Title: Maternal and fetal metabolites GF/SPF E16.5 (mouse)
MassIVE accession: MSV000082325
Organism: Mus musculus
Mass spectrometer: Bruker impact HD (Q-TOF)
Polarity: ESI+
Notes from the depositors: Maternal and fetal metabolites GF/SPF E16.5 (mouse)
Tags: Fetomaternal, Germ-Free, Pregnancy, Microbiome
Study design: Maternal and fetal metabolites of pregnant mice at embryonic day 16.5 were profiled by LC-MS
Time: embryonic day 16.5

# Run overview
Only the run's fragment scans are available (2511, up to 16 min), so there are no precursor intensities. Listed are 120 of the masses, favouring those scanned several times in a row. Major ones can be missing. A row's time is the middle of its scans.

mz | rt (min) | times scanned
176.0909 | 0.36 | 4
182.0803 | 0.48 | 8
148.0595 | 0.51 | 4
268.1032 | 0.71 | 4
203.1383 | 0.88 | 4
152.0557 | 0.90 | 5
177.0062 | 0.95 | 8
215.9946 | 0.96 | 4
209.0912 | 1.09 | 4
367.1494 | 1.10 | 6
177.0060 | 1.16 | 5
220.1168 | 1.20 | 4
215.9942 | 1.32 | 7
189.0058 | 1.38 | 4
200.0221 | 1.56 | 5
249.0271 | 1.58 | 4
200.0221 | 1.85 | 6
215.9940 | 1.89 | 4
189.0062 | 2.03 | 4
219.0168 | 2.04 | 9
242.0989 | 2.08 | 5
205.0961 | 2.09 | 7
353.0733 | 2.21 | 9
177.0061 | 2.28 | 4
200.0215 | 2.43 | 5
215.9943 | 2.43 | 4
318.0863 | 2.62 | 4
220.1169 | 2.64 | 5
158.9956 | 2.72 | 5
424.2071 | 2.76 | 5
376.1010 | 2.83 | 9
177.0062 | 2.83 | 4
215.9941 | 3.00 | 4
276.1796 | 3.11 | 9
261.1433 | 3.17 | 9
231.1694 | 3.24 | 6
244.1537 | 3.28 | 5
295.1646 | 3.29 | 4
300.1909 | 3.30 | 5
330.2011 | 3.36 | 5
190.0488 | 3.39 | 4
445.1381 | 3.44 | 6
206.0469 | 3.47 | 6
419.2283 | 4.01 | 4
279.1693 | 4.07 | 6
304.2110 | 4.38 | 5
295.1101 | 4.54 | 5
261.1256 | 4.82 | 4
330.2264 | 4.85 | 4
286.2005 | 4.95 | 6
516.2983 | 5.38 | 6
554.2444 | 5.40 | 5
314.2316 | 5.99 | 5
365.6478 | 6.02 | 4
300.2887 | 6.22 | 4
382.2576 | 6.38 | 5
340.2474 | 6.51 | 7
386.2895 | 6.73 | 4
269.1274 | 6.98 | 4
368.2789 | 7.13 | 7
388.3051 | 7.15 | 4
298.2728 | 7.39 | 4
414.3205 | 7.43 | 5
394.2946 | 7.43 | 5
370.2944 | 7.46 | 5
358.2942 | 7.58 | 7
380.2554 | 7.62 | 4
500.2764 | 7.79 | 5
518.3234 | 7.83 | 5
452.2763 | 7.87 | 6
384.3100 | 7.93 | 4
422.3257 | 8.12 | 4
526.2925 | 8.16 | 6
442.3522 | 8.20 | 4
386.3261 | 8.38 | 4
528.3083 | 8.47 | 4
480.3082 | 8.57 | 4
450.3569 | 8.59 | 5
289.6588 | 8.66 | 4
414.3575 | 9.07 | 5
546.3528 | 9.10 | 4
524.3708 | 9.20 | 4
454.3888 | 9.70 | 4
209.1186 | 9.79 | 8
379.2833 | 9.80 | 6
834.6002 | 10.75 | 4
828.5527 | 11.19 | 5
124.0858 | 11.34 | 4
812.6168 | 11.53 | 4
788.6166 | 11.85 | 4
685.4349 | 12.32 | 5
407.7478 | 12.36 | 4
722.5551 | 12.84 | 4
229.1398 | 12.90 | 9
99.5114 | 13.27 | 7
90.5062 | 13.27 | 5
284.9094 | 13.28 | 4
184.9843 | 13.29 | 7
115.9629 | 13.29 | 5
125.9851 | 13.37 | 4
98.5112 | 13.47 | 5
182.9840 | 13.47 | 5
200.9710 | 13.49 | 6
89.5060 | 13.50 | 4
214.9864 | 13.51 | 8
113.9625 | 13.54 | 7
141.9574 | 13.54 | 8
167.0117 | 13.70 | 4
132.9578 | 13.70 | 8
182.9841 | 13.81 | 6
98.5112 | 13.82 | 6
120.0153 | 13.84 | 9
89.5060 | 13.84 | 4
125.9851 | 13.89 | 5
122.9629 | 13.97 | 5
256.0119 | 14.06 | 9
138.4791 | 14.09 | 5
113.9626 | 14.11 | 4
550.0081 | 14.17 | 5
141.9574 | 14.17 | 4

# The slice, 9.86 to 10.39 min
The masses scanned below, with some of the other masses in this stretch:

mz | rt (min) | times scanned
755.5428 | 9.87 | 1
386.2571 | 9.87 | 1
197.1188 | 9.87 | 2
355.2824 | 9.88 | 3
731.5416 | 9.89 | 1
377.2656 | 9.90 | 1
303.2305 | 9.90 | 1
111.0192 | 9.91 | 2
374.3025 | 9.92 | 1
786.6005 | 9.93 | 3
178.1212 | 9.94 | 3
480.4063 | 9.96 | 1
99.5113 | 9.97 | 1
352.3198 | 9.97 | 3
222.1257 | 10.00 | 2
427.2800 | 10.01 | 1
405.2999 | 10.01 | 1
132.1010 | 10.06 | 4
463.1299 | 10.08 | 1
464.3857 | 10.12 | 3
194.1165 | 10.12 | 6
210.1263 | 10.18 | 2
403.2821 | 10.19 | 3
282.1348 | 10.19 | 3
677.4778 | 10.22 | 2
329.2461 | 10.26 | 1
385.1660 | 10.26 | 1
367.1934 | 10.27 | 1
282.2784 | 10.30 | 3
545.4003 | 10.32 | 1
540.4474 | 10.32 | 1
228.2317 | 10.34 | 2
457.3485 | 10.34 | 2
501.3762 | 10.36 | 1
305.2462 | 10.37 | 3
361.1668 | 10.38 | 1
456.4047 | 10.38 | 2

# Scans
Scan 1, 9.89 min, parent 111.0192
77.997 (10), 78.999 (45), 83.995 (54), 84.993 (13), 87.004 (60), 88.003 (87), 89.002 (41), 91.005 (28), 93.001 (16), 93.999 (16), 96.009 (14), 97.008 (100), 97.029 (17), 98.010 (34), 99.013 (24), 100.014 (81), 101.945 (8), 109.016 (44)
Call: Low-mass fragments fit 96.009 C4H2NO2+.

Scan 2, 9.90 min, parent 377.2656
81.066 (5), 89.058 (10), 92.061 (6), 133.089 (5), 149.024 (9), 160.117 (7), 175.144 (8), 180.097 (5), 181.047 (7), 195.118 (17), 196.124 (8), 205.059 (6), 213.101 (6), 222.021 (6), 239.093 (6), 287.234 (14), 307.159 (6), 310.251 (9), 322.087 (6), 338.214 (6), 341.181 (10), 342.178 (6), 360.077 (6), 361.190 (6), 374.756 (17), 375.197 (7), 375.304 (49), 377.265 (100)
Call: The ion is C21H38NaO4+. Another ion of the same compound would help confirm this.

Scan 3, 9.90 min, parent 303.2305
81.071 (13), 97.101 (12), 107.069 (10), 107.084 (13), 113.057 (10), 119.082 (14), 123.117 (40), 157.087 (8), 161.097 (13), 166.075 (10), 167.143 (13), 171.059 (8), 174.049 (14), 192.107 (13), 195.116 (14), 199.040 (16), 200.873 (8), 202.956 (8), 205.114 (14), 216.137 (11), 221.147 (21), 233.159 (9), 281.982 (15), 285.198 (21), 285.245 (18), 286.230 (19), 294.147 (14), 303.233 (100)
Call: Fragment formulas: 167.143 C11H19O+, 123.117 C9H15+, 107.084 C8H11+, 97.101 C7H13+. Best ion formula, uncertain: C20H31O2+.

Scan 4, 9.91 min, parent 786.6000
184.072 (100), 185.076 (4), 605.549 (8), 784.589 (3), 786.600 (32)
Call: [M+H]+ of PC 36:2, C44H84NO8P (rule-based lipid annotation).

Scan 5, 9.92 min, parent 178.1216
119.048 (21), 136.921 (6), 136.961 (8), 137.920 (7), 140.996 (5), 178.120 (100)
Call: Mass differences fit C3H9N to 119.048. Best ion formula, uncertain: C11H16NO+.

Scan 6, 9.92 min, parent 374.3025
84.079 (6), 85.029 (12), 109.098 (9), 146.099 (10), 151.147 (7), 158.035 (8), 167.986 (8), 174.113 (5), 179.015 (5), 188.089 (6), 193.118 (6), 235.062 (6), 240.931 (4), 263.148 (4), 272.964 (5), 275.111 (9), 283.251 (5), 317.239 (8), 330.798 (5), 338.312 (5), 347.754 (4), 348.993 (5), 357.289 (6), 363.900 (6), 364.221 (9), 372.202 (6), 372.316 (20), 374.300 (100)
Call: Best ion formula, uncertain: C22H41NNaO2+. Another ion of the same compound would help confirm this.

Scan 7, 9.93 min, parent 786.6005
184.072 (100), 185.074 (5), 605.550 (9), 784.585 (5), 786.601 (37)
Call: Fragment formulas: 605.550 C39H73O4+, 184.072 C5H15NO4P+. Level 3: PC 36:2 | C44H84NO8P | [M+H]+.

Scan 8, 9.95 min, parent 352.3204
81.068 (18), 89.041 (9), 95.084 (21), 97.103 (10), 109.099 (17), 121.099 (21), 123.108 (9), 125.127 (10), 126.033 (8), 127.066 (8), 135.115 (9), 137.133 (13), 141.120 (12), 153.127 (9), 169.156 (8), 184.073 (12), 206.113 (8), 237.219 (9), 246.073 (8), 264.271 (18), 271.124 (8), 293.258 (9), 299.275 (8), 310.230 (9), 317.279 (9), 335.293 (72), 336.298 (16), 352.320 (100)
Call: Mass differences fit NH3 to 335.293. Assigned product ions: 335.293 C22H39O2+, 137.133 C10H17+, 95.084 C7H11+. Best ion formula, uncertain: C22H42NO2+.

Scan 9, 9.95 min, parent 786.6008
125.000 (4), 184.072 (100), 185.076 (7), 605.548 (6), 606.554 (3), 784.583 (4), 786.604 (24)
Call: Fragment formulas: 605.548 C39H73O4+, 184.072 C5H15NO4P+, 125.000 C2H6O4P+. PC 36:2, C44H84NO8P, [M+H]+; phosphatidylcholine by its class-specific fragments.

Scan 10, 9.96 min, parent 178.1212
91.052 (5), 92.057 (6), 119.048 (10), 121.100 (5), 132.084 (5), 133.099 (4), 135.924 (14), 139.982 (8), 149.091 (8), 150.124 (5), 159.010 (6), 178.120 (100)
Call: Mass differences fit CH3NO to 133.099, C3H9N to 119.048. Assigned product ions: 121.100 C9H13+, 119.048 C8H7O+, 91.052 C7H7+. Best ion formula, uncertain: C11H16NO+.

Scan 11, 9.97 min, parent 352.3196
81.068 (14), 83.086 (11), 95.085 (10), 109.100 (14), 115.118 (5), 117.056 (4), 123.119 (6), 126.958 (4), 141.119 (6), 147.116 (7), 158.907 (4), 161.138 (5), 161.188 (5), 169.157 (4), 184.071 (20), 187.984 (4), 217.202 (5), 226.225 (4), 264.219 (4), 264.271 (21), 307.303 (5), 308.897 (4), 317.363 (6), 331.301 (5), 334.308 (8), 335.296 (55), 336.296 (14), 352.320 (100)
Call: Mass differences fit H2O to 334.308. Low-mass fragments fit 147.116 C11H15+, 109.100 C8H13+, 95.085 C7H11+, 83.086 C6H11+.

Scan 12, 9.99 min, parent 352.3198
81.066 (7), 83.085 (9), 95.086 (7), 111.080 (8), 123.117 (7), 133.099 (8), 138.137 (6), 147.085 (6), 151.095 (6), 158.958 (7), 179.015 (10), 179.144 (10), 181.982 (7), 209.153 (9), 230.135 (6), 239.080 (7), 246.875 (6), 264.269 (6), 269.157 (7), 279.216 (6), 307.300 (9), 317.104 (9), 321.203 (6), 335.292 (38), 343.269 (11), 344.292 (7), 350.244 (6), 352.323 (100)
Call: Mass differences fit NH3 to 335.292. Tentative formulas, best first: C22H42NO2+ 0.81. The first would be C22H41NO2 as [M+H]+. Under C22H42NO2+: fragment formulas: 335.292 C22H39O2+, 307.300 C21H39O+, 209.153 C13H21O2+, 179.144 C12H19O+, 111.080 C7H11O+, 83.085 C6H11+.

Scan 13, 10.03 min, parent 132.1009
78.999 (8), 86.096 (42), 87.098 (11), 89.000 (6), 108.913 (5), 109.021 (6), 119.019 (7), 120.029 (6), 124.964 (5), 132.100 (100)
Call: Mass differences fit CH2O2 to 86.096. The ion is C6H14NO2+. This scan alone may not settle the call.

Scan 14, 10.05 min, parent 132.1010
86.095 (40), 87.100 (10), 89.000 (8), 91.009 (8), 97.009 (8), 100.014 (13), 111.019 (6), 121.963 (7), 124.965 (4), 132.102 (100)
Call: Mass differences fit CH2O2 to 86.095. Ion C6H14NO2+, likely [M+H]+ of C6H13NO2; structure open.

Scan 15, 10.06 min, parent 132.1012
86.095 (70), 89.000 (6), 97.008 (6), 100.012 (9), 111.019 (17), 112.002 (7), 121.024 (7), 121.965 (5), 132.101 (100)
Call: Mass differences fit CH2O2 to 86.095. Ion C6H14NO2+, likely [M+H]+ of C6H13NO2; structure open. Class: Carboxylic acids and derivatives. This scan alone may not settle the call.
Candidates for C6H13NO2 [M+H]+, with the chance of each: 0.45 Leucine, CC(C)CC(N)C(=O)O | 0.09 Isoleucine, CCC(C)C(N)C(=O)O | 0.46 not listed

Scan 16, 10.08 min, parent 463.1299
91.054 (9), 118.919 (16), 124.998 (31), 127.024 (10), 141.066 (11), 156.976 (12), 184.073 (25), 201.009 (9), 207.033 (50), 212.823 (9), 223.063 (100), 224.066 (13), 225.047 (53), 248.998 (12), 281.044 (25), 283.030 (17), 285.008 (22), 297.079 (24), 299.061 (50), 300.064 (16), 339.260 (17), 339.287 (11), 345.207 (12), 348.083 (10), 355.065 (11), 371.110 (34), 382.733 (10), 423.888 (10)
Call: Reads as siloxane background ion.

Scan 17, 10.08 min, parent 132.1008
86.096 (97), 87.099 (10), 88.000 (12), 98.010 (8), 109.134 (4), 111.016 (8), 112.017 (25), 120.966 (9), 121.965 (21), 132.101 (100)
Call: Mass differences fit CH2O2 to 86.096. Ion C6H14NO2+, likely [M+H]+ of C6H13NO2; structure open. Class: Carboxylic acids and derivatives. This scan alone may not settle the call.
Candidates for C6H13NO2 [M+H]+, with the chance of each: 0.45 Leucine, CC(C)CC(N)C(=O)O | 0.09 Isoleucine, CCC(C)C(N)C(=O)O | 0.46 not listed

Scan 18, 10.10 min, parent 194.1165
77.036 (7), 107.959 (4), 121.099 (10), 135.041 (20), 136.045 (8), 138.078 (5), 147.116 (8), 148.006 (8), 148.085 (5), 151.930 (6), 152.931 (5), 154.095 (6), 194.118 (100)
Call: Best ion formula, uncertain: C11H16NO2+. This scan alone may not settle the call.

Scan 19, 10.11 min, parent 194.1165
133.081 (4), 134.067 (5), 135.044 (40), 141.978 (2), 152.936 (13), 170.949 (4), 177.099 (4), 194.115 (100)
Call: Best ion formula, uncertain: C11H16NO2+.

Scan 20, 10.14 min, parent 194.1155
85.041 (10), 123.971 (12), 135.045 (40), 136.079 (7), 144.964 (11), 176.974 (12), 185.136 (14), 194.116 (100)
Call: Best ion formula, uncertain: C11H16NO2+. This scan alone may not settle the call.

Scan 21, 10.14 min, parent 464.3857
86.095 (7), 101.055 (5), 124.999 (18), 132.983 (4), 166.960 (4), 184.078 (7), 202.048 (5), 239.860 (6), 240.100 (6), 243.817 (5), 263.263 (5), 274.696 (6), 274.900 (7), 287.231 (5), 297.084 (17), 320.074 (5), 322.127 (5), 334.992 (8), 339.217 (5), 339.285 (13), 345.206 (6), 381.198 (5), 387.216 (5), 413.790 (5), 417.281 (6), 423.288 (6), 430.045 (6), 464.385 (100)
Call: Low-mass fragments fit 86.095 C5H12N+.

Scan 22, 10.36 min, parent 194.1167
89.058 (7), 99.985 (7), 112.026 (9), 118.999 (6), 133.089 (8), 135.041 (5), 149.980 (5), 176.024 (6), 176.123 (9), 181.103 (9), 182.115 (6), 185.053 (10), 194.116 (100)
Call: Best ion formula, uncertain: C11H16NO2+. This scan alone may not settle the call.

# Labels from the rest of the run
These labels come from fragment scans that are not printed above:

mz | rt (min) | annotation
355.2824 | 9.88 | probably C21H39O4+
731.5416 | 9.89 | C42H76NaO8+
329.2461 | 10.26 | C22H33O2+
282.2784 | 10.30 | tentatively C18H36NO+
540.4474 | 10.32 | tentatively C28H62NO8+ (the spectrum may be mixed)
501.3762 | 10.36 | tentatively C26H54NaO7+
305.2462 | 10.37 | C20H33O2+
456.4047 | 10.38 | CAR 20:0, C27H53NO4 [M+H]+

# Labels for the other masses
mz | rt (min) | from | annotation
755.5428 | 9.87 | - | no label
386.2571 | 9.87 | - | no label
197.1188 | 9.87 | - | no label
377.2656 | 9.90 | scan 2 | probably C21H38NaO4+
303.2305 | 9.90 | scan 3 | tentatively C20H31O2+
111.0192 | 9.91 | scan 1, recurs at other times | no label (perhaps background, or a peak's tail)
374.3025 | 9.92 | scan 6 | tentatively C22H41NNaO2+
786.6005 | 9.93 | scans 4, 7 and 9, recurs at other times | PC 36:2, C44H84NO8P [M+H]+ (perhaps background, or a peak's tail)
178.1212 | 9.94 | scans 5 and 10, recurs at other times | tentatively C11H16NO+ (perhaps background, or a peak's tail)
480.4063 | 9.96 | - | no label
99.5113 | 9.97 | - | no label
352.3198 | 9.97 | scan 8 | tentatively C22H42NO2+
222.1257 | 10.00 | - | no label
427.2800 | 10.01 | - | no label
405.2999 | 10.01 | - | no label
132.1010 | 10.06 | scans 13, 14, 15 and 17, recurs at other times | probably C6H13NO2 [M+H]+ (perhaps background, or a peak's tail)
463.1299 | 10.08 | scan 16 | probably a siloxane background ion
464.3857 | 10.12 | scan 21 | no label
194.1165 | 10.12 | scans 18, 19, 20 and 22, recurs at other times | tentatively C11H16NO2+ (perhaps background, or a peak's tail)
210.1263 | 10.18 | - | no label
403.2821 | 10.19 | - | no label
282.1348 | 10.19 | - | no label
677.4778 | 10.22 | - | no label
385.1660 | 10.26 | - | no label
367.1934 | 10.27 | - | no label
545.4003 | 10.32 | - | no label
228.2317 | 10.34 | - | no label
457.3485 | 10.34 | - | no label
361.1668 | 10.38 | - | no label